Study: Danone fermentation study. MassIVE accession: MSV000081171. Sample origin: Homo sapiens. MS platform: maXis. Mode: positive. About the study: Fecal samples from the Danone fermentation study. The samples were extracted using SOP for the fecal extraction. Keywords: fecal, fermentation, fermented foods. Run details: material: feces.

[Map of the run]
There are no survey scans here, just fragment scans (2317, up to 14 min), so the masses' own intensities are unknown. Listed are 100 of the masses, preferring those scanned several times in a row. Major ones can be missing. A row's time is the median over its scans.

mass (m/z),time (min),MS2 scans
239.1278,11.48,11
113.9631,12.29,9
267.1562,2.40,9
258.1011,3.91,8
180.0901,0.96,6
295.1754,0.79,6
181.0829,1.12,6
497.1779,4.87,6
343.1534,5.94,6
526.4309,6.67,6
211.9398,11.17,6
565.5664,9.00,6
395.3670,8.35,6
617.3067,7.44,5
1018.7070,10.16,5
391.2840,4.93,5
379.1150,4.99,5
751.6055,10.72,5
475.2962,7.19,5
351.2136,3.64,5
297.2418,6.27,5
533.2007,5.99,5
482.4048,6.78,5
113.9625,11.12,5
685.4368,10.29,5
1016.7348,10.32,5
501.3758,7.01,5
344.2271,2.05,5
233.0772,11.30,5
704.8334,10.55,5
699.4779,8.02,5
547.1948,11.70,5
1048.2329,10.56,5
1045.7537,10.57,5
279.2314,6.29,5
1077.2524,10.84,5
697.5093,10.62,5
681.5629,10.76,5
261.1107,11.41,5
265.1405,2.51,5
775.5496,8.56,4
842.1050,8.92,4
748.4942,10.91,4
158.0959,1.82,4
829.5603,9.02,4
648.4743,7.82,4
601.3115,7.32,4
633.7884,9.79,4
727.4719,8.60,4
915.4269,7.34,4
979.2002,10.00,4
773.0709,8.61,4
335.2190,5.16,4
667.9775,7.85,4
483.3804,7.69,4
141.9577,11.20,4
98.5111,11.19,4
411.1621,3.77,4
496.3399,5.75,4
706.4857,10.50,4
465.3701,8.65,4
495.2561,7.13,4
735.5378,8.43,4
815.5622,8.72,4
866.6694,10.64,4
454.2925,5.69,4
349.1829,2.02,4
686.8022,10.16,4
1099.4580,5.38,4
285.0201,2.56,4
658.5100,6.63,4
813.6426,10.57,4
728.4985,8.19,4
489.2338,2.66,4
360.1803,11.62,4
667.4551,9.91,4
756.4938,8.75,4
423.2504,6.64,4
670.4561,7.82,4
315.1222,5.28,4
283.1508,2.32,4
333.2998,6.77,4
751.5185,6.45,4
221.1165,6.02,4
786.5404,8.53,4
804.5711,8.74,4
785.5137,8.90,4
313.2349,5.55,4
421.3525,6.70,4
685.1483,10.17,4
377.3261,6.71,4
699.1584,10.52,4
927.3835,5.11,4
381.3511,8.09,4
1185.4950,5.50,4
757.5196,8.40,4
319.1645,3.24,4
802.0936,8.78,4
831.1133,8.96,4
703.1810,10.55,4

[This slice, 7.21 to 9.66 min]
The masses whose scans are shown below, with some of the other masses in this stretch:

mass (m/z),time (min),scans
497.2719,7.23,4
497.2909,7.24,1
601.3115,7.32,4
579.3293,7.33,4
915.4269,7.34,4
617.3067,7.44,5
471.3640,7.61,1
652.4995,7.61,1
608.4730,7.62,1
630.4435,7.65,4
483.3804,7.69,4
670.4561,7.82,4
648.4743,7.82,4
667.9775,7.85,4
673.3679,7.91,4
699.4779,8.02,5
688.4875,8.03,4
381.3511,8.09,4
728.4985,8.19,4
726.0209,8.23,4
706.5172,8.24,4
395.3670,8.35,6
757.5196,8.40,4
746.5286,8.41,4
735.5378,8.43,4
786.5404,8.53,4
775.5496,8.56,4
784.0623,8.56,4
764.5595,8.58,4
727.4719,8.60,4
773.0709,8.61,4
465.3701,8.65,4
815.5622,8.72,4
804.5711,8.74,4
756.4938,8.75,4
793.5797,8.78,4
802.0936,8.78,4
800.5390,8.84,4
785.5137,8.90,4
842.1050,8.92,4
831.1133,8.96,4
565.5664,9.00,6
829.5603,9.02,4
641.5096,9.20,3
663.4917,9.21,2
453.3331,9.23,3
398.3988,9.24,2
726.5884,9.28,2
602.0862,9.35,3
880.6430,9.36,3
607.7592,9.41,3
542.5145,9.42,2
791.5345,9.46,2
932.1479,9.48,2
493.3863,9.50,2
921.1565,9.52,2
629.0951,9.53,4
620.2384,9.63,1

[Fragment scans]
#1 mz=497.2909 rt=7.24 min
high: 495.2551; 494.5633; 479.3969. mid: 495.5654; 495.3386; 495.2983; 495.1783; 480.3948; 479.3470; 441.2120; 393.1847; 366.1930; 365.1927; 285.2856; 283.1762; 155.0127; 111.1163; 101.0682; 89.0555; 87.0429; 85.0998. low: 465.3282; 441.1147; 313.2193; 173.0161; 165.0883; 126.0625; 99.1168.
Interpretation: Fragments with one fitting formula: 111.1163 C8H15+, 99.1168 C7H15+.

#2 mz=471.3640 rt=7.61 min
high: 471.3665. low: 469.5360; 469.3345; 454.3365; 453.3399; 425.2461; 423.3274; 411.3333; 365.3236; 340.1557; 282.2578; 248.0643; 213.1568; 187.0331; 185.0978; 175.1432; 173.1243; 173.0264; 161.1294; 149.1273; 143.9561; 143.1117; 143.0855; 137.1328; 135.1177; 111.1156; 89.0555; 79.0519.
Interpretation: Neutral losses: NH3 to 454.3365. Fragments with one fitting formula: 149.1273 C6H17N2O2+, 143.0855 C11H11+, 137.1328 C10H17+.

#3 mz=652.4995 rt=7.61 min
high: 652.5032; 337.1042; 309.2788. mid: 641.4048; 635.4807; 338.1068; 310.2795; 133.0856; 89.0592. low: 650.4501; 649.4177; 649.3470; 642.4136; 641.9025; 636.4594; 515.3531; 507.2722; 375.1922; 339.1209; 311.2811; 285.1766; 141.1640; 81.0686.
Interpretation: Tentatively CCCCCCCCC=CCCCCCCCC(=O)OCCOCCOCCOCCOCCOCCOCCOCCO or a related isomer (C34H66O10, [M+NH4]+).

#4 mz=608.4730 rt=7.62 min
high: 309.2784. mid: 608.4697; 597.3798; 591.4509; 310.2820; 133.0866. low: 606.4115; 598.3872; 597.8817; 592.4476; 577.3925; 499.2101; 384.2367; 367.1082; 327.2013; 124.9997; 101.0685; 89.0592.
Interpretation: C32H66NO9+; most likely C32H62O9 as [M+NH4]+. No structure assigned. A better scan would help confirm this. Estimated probability 0.91.
Structure candidates for C32H62O9 [M+NH4]+, most likely first: CCCCCCCCC=CCCCCCCCC(=O)OCCOCCOCCOCCOCCOCCOCCO (in silico): 0.16 | not listed: 0.84
Assigned peaks: 608.4697 C32H66NO9+ (precursor) | 309.2784 C20H37O2+

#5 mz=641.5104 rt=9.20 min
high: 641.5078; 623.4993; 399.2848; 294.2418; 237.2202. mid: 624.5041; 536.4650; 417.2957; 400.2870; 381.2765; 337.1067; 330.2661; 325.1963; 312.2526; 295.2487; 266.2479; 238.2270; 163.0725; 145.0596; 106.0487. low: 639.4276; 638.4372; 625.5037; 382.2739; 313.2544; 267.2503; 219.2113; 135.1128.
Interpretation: C36H69N2O7+; most likely C36H68N2O7 as [M+H]+. No structure assigned. Estimated probability 0.99. Class: Carboxylic acids and derivatives.
Structure candidates for C36H68N2O7 [M+H]+, most likely first: Topostin D (D640), CCCCCCCCCCCCCC(CC(=O)NCC(=O)NC(CO)C(=O)O)OC(=O)CCCCCCCCCCCC(C)C: 0.14 | CC(C)CCCCCCCCCCCC(=O)OC(CCCCCCCCCCC(C)C)CC(=O)NCC(=O)NC(CO)C(=O)O: 0.14 | NAGlySer 15:0/16:0, CCCCCCCCCCCCCCC(=O)OC(CCCCCCCC)CCCCCCC(=O)NCC(=O)NC(CO)C(=O)O: 0.04 | not listed: 0.68
Assigned peaks: 641.5078 C36H69N2O7+ (precursor) | 623.4993 C36H67N2O6+ loss of H2O | 536.4650 C33H62NO4+ | 417.2957 C21H41N2O6+ | 399.2848 C21H39N2O5+ | 381.2765 C21H37N2O4+ | 330.2661 C21H34N2O+• | 312.2526 C18H34NO3+ | 294.2418 C18H32NO2+ | 266.2479 C17H32NO+ | 237.2202 C16H29O+ | 219.2113 C16H27+ | 145.0596 C5H9N2O3+ | 135.1128 C5H15N2O2+

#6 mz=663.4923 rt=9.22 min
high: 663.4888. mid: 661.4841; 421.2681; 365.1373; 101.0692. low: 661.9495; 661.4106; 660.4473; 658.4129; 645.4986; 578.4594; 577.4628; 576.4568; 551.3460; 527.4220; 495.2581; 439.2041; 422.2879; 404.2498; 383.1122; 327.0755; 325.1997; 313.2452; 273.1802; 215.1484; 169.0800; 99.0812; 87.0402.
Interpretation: Appears at about the same time as scan 5, and together they fit one molecule, C36H68N2O7, as [M+H]+ there and [M+Na]+ here. So this ion is probably C36H68N2NaO7+.

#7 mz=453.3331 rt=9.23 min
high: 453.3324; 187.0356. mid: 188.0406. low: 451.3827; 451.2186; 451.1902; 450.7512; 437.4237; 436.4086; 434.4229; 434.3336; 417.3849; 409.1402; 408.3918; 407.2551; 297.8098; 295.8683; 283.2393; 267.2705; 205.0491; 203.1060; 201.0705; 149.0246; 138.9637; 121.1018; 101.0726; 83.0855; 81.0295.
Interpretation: Fragments with one fitting formula: 121.1018 C9H13+, 83.0855 C6H11+.

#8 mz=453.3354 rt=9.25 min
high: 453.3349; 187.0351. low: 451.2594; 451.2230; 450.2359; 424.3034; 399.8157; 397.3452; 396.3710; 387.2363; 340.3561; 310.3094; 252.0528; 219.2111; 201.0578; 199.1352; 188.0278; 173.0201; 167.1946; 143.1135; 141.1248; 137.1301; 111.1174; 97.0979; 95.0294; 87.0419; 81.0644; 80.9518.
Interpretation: Tentative composition C30H45O3+.

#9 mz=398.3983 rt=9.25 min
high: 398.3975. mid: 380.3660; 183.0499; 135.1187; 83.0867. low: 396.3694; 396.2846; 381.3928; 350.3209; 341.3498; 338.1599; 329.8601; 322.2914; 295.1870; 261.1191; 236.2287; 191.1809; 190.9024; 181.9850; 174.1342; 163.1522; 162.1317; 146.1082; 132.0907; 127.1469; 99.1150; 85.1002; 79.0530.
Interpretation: Tentative composition C25H52NO2+.

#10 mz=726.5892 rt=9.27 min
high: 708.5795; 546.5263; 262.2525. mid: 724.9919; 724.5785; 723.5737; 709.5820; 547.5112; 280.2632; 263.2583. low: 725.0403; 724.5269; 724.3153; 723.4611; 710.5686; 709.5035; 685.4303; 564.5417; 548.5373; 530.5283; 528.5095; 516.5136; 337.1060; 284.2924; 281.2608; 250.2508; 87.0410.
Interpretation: A weak lead: HexCer 36:2;O2, C42H79NO8, [M+H]+. Estimated probability 0.63.
Assigned peaks: 708.5795 C42H78NO7+ loss of H2O | 546.5263 C36H68NO2+ | 530.5283 C36H68NO+ | 516.5136 C35H66NO+ | 280.2632 C18H34NO+ | 262.2525 C18H32N+

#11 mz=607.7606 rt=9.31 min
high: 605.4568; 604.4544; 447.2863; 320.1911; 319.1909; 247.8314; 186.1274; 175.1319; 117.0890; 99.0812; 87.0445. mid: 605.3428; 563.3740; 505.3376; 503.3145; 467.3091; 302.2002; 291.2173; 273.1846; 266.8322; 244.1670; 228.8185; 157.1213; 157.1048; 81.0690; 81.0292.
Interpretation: Fragments with one fitting formula: 99.0812 C6H11O+, 87.0445 C4H7O2+, 81.0690 C6H9+.

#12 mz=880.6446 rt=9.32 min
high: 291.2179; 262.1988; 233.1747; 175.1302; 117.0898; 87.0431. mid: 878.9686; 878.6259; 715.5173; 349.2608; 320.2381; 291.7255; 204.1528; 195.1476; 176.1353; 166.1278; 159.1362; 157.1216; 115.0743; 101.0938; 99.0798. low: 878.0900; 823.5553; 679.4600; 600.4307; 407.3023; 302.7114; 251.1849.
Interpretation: Fragments with one fitting formula: 87.0431 C4H7O2+.

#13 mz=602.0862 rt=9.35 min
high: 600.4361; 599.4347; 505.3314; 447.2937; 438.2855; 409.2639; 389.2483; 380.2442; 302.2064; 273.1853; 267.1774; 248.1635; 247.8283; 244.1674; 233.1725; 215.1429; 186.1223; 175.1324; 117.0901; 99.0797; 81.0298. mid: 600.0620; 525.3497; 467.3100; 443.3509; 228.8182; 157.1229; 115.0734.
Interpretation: Fragments with one fitting formula: 157.1229 C9H17O2+.

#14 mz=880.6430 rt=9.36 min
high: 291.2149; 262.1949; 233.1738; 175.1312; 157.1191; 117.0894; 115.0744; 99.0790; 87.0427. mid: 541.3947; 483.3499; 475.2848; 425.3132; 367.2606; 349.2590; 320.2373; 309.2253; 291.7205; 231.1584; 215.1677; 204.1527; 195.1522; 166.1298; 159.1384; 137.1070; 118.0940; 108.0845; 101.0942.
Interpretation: Fragments with one fitting formula: 159.1384 C9H19O2+, 137.1070 C8H13N2+.

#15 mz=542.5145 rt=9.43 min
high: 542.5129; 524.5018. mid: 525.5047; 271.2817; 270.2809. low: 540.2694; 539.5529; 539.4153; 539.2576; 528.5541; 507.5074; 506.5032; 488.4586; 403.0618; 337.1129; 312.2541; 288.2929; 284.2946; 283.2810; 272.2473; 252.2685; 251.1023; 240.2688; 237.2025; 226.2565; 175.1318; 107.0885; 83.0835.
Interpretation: C33H68NO4+; most likely C33H67NO4 as [M+H]+. No structure assigned.

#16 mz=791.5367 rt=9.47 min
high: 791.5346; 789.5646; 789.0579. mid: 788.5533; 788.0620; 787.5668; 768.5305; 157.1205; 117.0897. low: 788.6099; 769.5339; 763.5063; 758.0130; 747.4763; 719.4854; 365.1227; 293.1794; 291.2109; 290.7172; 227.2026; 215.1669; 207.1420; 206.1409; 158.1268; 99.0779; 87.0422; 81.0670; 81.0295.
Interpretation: Neutral losses: C2H4 to 763.5063.

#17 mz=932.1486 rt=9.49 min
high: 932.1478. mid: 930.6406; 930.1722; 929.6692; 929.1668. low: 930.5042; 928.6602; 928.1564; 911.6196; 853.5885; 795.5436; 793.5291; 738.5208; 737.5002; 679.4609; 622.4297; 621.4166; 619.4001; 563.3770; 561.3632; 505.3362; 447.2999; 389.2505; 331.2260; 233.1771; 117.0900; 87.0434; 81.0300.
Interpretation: Fragments with one fitting formula: 87.0434 C4H7O2+.

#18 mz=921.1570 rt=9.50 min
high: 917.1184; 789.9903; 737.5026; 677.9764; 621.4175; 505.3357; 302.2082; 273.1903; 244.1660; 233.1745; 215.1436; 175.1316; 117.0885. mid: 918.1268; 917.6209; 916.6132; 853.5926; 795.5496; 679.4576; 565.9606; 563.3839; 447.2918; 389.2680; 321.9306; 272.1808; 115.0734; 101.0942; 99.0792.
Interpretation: No confident match or formula.

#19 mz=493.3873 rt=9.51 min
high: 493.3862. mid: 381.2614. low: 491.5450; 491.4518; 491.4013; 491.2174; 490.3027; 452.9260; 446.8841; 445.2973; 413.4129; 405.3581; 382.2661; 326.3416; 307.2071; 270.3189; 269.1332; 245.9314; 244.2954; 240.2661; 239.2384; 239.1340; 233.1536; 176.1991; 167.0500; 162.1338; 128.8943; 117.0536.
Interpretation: Tentative composition C28H54NaO5+. A better scan would help confirm this.

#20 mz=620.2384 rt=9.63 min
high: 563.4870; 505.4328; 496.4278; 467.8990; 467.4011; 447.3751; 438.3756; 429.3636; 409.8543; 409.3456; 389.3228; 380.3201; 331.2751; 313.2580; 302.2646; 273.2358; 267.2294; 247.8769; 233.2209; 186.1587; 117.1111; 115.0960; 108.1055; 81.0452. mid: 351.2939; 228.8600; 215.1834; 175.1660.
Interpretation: Fragments with one fitting formula: 81.0452 C4H5N2+.

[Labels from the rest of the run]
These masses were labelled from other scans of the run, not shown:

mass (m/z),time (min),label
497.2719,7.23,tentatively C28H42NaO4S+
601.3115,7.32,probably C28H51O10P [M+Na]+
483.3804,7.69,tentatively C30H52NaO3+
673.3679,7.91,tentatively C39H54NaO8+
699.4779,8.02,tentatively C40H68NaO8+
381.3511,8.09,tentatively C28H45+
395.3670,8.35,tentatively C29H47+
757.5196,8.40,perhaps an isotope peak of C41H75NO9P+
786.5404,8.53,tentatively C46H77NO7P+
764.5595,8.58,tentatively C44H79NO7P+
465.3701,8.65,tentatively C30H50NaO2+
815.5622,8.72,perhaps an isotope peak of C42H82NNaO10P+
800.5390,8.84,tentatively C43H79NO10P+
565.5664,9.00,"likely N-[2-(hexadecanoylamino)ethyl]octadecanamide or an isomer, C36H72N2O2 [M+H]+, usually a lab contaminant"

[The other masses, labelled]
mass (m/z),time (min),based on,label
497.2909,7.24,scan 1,unknown
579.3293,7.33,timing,probably [M+H]+ of the molecule that gives 601.3115 (C28H51O10P)
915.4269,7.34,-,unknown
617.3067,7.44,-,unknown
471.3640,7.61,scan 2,unknown
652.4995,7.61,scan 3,"tentatively CCCCCCCCC=CCCCCCCCC(=O)OCCOCCOCCOCCOCCOCCOCCOCCO or an isomer, C34H66O10 [M+NH4]+, usually a lab contaminant"
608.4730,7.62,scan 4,probably C32H62O9 [M+NH4]+
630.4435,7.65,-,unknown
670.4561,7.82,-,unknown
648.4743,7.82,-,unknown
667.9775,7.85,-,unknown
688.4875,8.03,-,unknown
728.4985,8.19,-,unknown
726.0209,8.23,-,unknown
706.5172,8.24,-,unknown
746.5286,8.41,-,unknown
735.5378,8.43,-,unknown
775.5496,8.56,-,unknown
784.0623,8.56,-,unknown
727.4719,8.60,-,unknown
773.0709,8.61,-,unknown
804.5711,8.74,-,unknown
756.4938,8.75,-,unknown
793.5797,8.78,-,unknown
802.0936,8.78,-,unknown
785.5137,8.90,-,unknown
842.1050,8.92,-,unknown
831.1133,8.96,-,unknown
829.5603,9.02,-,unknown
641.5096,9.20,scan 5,probably C36H68N2O7 [M+H]+
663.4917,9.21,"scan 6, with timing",probably [M+Na]+ of the molecule that gives 641.5096 (C36H68N2O7)
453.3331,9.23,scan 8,tentatively C30H45O3+
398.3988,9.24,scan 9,tentatively C25H52NO2+
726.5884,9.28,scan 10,"tentatively HexCer 36:2;O2, C42H79NO8 [M+H]+"
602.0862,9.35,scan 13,unknown
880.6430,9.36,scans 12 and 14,unknown
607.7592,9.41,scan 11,unknown
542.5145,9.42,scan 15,probably C33H67NO4 [M+H]+
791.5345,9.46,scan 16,unknown
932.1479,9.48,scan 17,unknown
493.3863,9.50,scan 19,tentatively C28H54NaO5+
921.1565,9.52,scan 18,unknown
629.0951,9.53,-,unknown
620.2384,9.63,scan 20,unknown

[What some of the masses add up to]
- At 7.32 min, 2 masses probably come from one molecule, C28H51O10P: 601.3115 [M+Na]+ and 579.3293 [M+H]+.
- At 9.20 min, 2 masses probably come from one molecule, C36H68N2O7: 641.5096 [M+H]+ and 663.4917 [M+Na]+.